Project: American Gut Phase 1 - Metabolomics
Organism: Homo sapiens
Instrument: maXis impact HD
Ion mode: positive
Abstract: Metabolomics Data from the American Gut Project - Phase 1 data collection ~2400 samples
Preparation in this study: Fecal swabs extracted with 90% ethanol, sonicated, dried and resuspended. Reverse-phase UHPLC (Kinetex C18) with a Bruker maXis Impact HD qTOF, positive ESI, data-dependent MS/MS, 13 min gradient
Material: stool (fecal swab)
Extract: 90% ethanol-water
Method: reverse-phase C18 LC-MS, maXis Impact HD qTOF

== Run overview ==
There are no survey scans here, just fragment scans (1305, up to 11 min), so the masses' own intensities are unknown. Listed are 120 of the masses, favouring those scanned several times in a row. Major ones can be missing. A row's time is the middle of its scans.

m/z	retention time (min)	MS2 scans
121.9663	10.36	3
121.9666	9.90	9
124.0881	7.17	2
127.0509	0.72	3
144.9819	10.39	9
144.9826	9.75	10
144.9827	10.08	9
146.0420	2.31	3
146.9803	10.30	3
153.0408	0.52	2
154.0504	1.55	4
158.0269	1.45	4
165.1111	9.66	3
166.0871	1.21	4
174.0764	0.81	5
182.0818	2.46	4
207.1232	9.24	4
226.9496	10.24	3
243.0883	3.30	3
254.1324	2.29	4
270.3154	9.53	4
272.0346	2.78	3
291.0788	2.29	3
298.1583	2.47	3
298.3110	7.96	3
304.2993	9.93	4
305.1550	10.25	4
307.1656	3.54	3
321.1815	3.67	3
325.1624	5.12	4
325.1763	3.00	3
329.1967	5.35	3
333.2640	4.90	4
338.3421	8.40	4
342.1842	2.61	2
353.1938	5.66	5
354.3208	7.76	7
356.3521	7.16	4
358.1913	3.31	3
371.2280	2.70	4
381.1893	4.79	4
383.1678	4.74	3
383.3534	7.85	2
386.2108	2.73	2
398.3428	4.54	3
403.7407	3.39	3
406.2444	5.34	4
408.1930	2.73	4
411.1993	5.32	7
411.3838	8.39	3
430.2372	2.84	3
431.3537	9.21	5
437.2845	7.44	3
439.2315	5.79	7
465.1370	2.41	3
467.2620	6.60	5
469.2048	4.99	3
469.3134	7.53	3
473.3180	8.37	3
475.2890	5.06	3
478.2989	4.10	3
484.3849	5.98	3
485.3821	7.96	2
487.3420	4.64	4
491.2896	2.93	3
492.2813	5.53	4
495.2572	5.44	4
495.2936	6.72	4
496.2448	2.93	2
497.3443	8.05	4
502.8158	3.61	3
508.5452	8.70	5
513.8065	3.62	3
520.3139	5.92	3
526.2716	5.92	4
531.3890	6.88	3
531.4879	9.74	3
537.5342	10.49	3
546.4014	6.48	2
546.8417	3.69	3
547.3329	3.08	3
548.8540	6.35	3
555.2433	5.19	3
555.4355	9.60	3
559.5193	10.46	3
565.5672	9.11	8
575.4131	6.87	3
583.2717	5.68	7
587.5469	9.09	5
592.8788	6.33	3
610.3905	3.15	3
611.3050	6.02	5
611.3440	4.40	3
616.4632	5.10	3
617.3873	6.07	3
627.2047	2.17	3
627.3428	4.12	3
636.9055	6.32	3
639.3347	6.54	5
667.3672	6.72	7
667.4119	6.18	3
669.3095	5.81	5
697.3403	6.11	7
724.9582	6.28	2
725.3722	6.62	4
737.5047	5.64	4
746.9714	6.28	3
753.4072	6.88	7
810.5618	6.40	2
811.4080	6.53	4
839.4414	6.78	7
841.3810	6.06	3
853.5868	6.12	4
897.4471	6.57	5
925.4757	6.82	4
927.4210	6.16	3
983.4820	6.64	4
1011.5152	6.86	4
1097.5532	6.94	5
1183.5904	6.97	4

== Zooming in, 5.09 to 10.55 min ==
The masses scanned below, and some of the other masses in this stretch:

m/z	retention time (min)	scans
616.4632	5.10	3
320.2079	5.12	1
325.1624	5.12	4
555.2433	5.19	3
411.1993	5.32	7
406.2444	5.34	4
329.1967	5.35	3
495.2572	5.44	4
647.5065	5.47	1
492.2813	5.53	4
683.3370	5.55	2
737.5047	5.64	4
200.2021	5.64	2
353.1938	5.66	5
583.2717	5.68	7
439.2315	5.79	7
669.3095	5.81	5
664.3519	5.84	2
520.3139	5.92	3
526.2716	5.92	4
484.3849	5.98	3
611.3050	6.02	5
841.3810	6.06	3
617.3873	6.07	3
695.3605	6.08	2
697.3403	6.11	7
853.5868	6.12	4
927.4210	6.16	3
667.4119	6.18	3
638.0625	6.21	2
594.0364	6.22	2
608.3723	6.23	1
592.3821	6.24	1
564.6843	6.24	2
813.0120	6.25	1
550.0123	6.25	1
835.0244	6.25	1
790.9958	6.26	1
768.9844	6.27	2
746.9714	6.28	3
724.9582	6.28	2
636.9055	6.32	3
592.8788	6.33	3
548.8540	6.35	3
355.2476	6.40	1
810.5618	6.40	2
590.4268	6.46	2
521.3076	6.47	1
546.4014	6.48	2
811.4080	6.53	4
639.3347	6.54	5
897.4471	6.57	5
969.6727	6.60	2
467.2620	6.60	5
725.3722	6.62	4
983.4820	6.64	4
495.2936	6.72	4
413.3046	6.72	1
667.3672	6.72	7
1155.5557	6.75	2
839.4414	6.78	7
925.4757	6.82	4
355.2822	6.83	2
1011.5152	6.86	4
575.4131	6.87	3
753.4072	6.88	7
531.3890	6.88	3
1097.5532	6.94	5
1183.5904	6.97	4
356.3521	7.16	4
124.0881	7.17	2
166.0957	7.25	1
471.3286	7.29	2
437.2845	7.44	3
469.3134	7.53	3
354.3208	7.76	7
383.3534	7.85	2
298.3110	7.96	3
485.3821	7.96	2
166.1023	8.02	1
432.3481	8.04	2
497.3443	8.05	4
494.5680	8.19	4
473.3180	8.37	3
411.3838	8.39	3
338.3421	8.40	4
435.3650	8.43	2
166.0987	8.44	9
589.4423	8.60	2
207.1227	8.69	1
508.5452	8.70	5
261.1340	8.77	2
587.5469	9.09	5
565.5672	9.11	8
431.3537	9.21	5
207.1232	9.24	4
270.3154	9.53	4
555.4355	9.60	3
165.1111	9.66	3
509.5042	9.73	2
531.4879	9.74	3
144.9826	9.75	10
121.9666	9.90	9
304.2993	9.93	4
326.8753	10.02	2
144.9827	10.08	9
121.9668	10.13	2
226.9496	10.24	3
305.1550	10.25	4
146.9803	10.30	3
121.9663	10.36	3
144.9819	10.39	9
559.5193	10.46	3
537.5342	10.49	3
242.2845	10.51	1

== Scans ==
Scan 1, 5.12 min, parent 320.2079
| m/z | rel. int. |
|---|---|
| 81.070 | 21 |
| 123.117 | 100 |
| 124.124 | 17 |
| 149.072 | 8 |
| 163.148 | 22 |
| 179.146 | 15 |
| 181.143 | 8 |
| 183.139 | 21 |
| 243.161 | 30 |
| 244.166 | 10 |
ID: Ion C15H30NO6+, likely [M+NH4]+ of C15H26O6; structure open. (p = 0.94).
Assigned peaks: 81.070: C6H9+; 123.117: C9H15+; 163.148: C12H19+; 183.139: C11H19O2+

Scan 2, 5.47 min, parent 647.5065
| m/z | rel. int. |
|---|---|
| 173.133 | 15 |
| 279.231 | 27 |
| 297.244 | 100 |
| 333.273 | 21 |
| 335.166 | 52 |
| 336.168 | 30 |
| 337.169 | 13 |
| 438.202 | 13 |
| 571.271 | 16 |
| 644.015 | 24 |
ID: Tentative composition C36H71O9+. This scan alone may not settle the call.

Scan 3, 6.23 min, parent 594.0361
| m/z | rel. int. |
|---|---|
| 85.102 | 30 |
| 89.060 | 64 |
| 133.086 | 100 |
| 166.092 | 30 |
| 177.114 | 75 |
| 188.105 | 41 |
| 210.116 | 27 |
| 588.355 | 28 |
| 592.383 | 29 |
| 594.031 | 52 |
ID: By mass alone: 89.060 C4H9O2+, 85.102 C6H13+. Often a marker: 89.060 (polyethylene glycol unit); isomers are possible.

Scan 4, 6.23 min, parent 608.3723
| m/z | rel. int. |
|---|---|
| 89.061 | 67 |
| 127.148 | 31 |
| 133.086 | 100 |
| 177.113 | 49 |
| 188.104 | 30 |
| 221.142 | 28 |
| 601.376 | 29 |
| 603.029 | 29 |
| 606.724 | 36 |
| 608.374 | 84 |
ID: By mass alone: 127.148 C9H19+.

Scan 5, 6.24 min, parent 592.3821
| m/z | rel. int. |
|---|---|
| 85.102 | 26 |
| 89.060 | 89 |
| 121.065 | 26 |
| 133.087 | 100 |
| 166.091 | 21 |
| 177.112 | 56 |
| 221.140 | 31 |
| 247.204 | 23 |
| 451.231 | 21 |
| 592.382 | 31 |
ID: By mass alone: 89.060 C4H9O2+, 85.102 C6H13+. Often a marker: 89.060 (polyethylene glycol unit); isomers are possible.

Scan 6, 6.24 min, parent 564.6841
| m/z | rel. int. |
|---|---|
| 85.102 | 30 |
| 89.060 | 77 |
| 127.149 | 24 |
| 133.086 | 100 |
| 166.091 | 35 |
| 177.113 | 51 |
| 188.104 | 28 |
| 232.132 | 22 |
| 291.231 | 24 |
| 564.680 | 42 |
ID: By mass alone: 127.149 C9H19+, 89.060 C4H9O2+, 85.102 C6H13+. Often a marker: 89.060 (polyethylene glycol unit); isomers are possible.

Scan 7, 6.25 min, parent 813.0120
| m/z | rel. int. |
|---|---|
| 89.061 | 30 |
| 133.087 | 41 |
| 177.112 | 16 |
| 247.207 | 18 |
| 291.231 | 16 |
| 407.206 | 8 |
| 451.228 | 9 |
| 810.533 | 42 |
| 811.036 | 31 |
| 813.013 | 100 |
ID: Unknown.

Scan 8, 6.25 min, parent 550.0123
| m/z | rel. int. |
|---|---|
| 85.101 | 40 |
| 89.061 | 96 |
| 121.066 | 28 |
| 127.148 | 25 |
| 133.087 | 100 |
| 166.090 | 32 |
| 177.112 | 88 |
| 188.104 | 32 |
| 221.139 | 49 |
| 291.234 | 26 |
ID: By mass alone: 127.148 C9H19+, 85.101 C6H13+.

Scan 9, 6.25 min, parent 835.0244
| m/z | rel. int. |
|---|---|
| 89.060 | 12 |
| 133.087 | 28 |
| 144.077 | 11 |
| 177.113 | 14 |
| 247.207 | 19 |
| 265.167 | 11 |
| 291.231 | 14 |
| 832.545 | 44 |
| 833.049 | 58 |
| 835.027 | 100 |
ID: By mass alone: 89.060 C4H9O2+. Often a marker: 89.060 (polyethylene glycol unit); isomers are possible.

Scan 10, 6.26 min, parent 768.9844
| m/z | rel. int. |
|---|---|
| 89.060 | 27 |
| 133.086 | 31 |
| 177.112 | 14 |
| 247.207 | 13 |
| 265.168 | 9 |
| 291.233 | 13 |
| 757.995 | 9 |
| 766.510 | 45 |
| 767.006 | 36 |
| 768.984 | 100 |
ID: By mass alone: 89.060 C4H9O2+. Often a marker: 89.060 (polyethylene glycol unit); isomers are possible.

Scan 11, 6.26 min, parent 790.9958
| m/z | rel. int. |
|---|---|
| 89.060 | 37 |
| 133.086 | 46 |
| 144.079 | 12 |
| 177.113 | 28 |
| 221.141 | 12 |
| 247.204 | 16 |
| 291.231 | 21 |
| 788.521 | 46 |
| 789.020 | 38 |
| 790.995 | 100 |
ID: By mass alone: 89.060 C4H9O2+. Often a marker: 89.060 (polyethylene glycol unit); isomers are possible.

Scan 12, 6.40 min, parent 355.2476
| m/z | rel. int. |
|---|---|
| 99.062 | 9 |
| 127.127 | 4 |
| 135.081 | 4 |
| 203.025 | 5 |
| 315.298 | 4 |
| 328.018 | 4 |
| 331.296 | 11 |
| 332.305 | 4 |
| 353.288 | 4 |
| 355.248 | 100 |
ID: By mass alone: 135.081 C9H11O+.

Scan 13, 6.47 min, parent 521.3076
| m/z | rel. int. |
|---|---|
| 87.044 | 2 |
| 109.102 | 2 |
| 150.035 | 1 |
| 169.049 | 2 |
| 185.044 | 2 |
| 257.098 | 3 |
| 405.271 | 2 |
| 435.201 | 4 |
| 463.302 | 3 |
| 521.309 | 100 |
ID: By mass alone: 109.102 C8H13+, 87.044 C4H7O2+.

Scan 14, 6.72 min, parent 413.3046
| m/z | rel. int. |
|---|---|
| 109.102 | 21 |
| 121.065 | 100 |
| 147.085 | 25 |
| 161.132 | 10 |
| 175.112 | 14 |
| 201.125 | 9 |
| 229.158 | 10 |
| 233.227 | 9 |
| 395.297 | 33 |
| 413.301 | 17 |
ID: Composition C27H41O3+; not identified further. (p = 0.95).
Structure candidates for C27H40O3 [M+H]+, most likely first: COc1ccc(C=C2CCC3C(C)(C)CCCC3(C)C2CCC(C)CC(=O)O)cc1, p=9%; CC(C)CCC1(O)OC2CC3C4CCC5=CC(=O)C=CC5(C)C4CCC3(C)C2C1C, p=7%; not listed, p=84%
Assigned peaks: 109.102: C8H13+; 121.065: C8H9O+; 161.132: C12H17+; 175.112: C12H15O+; 229.158: C16H21O+; 233.227: C17H29+; 413.301: precursor

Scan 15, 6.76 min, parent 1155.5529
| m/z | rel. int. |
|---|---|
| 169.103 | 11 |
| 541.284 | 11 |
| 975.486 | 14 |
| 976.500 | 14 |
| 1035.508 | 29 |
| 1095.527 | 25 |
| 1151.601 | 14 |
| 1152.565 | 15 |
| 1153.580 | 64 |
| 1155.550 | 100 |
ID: Neutral losses: C2H4O2 to 1095.527, C6H12O6 to 975.486.

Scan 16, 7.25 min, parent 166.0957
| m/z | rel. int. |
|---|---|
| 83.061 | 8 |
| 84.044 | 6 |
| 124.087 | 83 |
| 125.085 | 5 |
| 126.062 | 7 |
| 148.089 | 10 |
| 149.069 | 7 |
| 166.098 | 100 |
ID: Ion C8H12N3O+, likely [M+H]+ of C8H11N3O; structure open. (p = 0.88).
Structure candidates for C8H11N3O [M+H]+, most likely first: CC(=O)Nc1ccc(C)c(N)n1 (in silico), p=8%; CC(=O)Nc1cc(C)cc(N)n1 (in silico), p=4%; CC(=O)Nc1nc(N)ccc1C (in silico), p=3%; not listed, p=85%
Assigned peaks: 83.061: C4H7N2+ (C4H5NO lost); 84.044: C4H6NO+ (C4H6N2 lost); 124.087: C6H10N3+ (C2H2O lost); 166.098: precursor

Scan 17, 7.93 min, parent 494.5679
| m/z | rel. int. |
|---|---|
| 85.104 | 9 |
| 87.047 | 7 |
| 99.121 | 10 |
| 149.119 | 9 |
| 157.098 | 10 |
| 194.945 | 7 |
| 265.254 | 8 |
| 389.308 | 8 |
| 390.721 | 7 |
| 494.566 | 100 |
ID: Tentative composition C34H72N+. This scan alone may not settle the call.

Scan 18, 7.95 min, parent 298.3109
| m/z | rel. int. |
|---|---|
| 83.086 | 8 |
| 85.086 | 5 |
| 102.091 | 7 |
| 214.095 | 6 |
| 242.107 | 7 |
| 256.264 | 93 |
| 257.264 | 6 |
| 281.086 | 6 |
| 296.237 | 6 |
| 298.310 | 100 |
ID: Ion C19H40NO+, likely [M+H]+ of C19H39NO; structure open. This scan alone may not settle the call. (p = 0.91).
Structure candidates for C19H39NO [M+H]+, most likely first: Hexadecanoic acid propylamide, CCCCCCCCCCCCCCCC(=O)NCCC, p=20%; N,N-dimethylheptadecanamide, CCCCCCCCCCCCCCCCC(=O)N(C)C, p=10%; not listed, p=70%
Assigned peaks: 102.091: C5H12NO+; 256.264: C16H34NO+ (C3H6 lost); 298.310: precursor

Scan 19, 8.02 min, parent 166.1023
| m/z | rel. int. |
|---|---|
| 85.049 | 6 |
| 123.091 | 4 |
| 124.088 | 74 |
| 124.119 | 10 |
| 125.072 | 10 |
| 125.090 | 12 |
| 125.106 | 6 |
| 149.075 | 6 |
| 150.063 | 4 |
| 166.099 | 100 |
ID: Unknown.

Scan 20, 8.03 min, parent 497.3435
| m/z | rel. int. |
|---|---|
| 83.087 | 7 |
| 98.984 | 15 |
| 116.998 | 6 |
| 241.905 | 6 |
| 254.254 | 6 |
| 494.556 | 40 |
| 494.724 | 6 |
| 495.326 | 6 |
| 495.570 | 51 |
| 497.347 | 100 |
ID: Tentative composition C28H49O7+. This scan alone may not settle the call.

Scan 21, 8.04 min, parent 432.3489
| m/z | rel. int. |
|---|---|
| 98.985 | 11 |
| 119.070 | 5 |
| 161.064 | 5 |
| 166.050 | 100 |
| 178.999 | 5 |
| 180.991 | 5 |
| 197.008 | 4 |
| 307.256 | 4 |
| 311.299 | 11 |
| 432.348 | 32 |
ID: Ion C27H46NO3+, likely [M+H]+ of C27H45NO3; structure open. This scan alone may not settle the call. (p = 0.90).
Structure candidates for C27H45NO3 [M+H]+, most likely first: Cc1cc(O)c(N=O)c2c1OC(C)(CCCC(C)CCCC(C)CCCC(C)C)CC2, p=9%; N-Stearoyl phenylalanine, CCCCCCCCCCCCCCCCCC(=O)NC(Cc1ccccc1)C(=O)O, p=3%; not listed, p=88%
Assigned peaks: 119.070: C5H11O3+; 166.050: C8H8NO3+; 432.348: precursor

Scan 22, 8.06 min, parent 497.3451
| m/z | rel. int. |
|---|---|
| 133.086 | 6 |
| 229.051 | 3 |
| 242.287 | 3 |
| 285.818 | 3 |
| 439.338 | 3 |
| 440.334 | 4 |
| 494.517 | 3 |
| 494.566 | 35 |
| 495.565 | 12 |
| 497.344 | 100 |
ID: Tentative composition C28H49O7+. This scan alone may not settle the call.

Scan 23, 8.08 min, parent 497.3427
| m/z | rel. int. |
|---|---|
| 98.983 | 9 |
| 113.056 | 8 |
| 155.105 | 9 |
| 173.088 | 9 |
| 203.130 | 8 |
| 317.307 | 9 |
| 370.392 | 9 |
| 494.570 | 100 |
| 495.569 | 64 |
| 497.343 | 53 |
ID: Tentative composition C26H50NaO7+. Another ion of the same compound would help confirm this. Much of the strong signal is not assigned to this ion.

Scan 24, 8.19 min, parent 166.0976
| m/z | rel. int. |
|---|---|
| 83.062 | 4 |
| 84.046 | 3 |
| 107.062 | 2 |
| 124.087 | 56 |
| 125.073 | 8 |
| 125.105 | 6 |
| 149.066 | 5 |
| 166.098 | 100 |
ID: Ion C8H12N3O+, likely [M+H]+ of C8H11N3O; structure open. This scan alone may not settle the call. (p = 0.88).
Assigned peaks: 124.087: C6H10N3+ (C2H2O lost); 166.098: precursor

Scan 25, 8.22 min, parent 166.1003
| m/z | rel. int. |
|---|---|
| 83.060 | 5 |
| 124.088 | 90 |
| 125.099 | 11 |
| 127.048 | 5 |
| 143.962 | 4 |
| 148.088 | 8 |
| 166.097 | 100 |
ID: Tentative composition C8H12N3O+.

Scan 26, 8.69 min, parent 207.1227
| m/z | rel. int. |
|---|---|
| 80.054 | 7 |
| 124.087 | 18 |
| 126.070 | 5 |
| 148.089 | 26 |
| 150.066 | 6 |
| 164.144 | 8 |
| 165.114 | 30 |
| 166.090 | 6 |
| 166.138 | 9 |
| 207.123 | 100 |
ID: Composition C10H15N4O+; not identified further. This scan alone may not settle the call.

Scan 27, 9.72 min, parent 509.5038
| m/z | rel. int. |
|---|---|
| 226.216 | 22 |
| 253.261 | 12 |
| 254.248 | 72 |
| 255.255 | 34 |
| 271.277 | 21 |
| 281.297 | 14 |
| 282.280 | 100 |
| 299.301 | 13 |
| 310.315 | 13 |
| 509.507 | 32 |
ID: Tentative composition C32H65N2O2+. (p = 0.59).
Assigned peaks: 226.216: C14H28NO+; 254.248: C16H32NO+; 282.280: C18H36NO+; 509.507: precursor

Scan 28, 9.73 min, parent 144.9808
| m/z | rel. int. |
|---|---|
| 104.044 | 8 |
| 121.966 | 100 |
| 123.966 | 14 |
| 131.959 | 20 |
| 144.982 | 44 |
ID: Likely inorganic or metal-containing ion. (p = 0.80)

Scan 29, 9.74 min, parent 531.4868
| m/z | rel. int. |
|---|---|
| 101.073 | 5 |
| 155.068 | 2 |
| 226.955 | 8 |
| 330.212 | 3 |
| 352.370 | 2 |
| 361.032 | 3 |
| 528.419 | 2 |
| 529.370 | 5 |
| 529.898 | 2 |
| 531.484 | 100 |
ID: Tentative composition C32H64N2NaO2+. Another ion of the same compound would help confirm this.

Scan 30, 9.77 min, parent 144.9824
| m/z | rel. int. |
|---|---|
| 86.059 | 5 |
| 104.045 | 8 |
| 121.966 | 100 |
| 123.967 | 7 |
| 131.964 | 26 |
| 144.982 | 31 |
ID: Likely inorganic or metal-containing ion. (p = 0.80)

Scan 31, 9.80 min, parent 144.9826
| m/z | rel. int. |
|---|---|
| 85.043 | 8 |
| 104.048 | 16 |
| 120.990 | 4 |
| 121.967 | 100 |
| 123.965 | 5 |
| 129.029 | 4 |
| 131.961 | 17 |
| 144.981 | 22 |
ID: Likely inorganic or metal-containing ion. (p = 0.80)

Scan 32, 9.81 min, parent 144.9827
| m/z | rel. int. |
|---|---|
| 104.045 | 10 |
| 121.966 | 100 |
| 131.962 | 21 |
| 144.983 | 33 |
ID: Tentative composition C5H2N2NaS+. This scan alone may not settle the call. Much of the strong signal is not assigned to this ion.

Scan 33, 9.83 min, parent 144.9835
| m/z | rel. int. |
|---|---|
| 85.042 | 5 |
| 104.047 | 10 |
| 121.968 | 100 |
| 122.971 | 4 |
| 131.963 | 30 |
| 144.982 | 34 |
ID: Tentative composition C5H2N2NaS+. This scan alone may not settle the call. Much of the strong signal is not assigned to this ion.

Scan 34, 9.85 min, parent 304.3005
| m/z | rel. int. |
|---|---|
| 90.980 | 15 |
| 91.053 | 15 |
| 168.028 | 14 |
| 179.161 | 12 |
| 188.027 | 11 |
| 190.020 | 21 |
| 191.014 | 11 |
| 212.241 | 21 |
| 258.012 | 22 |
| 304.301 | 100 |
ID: Tentative composition C21H38N+.

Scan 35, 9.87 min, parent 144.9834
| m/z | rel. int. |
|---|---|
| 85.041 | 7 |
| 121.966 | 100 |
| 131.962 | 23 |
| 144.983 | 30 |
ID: Tentative composition C5H2N2NaS+. This scan alone may not settle the call. Much of the strong signal is not assigned to this ion.

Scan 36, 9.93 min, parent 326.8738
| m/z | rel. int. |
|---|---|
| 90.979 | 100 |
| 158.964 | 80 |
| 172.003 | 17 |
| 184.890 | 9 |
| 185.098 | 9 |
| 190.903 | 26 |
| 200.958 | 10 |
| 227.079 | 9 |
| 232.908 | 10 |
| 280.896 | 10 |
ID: Likely inorganic or metal-containing ion. (p = 0.80)

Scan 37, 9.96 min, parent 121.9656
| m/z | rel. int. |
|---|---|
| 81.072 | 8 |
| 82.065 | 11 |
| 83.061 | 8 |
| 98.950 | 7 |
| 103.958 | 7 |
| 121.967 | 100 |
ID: Likely inorganic or metal-containing ion. This scan alone may not settle the call. (p = 0.73)

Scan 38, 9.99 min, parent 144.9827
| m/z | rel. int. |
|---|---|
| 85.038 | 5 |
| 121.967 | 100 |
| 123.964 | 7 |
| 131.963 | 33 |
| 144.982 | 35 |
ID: Likely inorganic or metal-containing ion. (p = 0.80)

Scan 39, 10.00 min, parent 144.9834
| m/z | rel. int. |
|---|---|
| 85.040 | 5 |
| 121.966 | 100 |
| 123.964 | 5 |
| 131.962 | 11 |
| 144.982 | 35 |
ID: Tentative composition C5H2N2NaS+. This scan alone may not settle the call. Much of the strong signal is not assigned to this ion.

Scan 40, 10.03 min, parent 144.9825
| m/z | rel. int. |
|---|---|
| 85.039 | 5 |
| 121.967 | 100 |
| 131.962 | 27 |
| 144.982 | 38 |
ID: Likely inorganic or metal-containing ion. (p = 0.80)

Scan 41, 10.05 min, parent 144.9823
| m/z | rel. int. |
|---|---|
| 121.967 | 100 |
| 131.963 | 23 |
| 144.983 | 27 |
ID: Likely inorganic or metal-containing ion. (p = 0.80)

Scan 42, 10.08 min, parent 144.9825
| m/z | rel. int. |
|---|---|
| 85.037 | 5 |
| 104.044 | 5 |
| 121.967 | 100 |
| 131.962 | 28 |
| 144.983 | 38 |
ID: Likely inorganic or metal-containing ion. (p = 0.80)

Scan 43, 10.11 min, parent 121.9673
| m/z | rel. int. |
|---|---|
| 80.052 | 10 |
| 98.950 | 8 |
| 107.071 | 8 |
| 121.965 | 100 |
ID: Likely inorganic or metal-containing ion. This scan alone may not settle the call. (p = 0.58)

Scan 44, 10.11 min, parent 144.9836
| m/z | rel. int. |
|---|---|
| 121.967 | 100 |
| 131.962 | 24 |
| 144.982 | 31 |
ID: Tentative composition C5H2N2NaS+. This scan alone may not settle the call. Much of the strong signal is not assigned to this ion.

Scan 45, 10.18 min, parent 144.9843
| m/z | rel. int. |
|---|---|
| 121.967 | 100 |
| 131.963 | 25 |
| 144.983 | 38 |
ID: Likely inorganic or metal-containing ion. This scan alone may not settle the call. (p = 0.61)

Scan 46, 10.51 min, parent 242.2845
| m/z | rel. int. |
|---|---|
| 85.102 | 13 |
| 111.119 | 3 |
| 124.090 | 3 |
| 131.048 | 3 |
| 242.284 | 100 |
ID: Composition C16H36N+; not identified further.

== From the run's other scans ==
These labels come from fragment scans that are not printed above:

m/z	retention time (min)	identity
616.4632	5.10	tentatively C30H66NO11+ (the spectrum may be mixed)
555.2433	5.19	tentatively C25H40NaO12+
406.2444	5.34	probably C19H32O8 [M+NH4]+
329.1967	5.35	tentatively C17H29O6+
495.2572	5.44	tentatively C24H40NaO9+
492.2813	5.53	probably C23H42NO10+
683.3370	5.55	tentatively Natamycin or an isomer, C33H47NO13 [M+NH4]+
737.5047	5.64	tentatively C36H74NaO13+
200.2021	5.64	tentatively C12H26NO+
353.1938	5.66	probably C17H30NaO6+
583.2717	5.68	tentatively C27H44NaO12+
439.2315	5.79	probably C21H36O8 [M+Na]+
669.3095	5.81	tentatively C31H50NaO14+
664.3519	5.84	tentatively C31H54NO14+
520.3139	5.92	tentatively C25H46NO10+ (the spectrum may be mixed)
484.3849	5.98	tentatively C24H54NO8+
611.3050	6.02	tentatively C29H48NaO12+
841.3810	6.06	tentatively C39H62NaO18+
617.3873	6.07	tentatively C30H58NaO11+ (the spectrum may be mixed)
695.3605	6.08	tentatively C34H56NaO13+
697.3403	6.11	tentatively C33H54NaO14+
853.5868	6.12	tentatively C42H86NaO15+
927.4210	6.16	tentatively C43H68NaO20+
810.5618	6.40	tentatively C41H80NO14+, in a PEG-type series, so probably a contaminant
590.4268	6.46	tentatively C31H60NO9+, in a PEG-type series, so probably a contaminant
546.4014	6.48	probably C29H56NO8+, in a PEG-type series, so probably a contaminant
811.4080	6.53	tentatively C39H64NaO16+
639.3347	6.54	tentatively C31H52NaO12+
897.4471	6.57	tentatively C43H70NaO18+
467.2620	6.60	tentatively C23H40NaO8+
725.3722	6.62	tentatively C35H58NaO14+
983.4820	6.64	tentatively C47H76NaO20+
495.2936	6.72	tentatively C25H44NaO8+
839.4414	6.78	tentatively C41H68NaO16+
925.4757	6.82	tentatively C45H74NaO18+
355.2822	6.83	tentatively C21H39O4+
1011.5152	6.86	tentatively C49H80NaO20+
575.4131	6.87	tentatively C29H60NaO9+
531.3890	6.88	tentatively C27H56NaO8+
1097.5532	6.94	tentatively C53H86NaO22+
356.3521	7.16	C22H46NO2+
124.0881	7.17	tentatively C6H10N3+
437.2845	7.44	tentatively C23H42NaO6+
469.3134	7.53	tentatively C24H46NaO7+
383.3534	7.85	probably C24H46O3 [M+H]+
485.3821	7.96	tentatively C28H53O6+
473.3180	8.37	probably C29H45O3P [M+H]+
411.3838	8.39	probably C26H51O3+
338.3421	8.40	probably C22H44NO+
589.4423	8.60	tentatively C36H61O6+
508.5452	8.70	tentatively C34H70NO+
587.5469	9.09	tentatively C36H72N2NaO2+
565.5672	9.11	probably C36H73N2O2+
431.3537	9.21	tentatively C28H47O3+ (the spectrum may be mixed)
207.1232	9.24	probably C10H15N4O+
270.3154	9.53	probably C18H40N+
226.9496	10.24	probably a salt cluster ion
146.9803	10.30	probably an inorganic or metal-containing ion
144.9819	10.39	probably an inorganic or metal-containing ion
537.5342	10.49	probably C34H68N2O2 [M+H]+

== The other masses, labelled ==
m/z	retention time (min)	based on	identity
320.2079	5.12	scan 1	probably C15H26O6 [M+NH4]+
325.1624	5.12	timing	probably [M+Na]+ of the molecule that gives 320.2079 (C15H26O6)
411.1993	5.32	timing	probably [M+Na]+ of the molecule that gives 406.2444 (C19H32O8)
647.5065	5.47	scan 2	tentatively C36H71O9+
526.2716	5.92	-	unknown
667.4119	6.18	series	likely a PEG-type polymer or detergent, in a series 44.026 Da apart in neutral mass
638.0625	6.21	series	likely a PEG-type polymer or detergent, in a series 44.026 Da apart in neutral mass
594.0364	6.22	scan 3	unknown
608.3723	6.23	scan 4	unknown
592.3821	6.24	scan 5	unknown
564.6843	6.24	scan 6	unknown
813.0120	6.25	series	likely a PEG-type polymer or detergent, in a series 44.026 Da apart in neutral mass
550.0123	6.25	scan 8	unknown
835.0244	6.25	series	likely a PEG-type polymer or detergent, in a series 44.026 Da apart in neutral mass
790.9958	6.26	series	likely a PEG-type polymer or detergent, in a series 44.026 Da apart in neutral mass
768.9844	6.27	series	likely a PEG-type polymer or detergent, in a series 44.026 Da apart in neutral mass
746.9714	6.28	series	likely a PEG-type polymer or detergent, in a series 44.026 Da apart in neutral mass
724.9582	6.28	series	likely a PEG-type polymer or detergent, in a series 44.026 Da apart in neutral mass
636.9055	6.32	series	likely a PEG-type polymer or detergent, in a series 44.026 Da apart in neutral mass
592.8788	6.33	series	likely a PEG-type polymer or detergent, in a series 44.026 Da apart in neutral mass
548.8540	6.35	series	likely a PEG-type polymer or detergent, in a series 44.026 Da apart in neutral mass
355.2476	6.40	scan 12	unknown
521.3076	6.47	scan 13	unknown
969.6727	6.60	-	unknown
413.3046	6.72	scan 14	C27H41O3+
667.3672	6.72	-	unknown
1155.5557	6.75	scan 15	unknown
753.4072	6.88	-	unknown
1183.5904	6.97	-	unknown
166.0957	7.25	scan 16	probably C8H11N3O [M+H]+
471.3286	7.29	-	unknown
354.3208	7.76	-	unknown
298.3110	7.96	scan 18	probably C19H39NO [M+H]+
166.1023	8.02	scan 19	unknown
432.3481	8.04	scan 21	probably C27H45NO3 [M+H]+
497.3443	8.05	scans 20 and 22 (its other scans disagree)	tentatively C28H49O7+
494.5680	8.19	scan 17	tentatively C34H72N+
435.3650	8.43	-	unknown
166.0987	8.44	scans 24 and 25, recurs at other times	probably C8H11N3O [M+H]+ (perhaps background, or a peak's tail)
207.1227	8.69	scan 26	probably C10H15N4O+
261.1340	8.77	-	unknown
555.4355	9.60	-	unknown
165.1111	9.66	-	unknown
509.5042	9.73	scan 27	tentatively C32H65N2O2+
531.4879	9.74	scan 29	tentatively C32H64N2NaO2+
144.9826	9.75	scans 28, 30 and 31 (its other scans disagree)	probably an inorganic or metal-containing ion
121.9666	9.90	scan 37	probably an inorganic or metal-containing ion
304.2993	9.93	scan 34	tentatively C21H38N+
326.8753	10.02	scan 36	probably an inorganic or metal-containing ion
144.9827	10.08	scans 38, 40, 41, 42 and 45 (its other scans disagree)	probably an inorganic or metal-containing ion
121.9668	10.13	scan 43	probably an inorganic or metal-containing ion
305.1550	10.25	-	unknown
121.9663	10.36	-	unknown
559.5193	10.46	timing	probably [M+Na]+ of the molecule that gives 537.5342 (C34H68N2O2)
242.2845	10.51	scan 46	probably C16H36N+

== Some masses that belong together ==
- At 5.12 min, 2 masses probably come from one molecule, C15H26O6: 320.2079 [M+NH4]+ and 325.1624 [M+Na]+.
- At 5.34 min, 2 masses probably come from one molecule, C19H32O8: 406.2444 [M+NH4]+ and 411.1993 [M+Na]+.
- At 10.49 min, 2 masses probably come from one molecule, C34H68N2O2: 537.5342 [M+H]+ and 559.5193 [M+Na]+.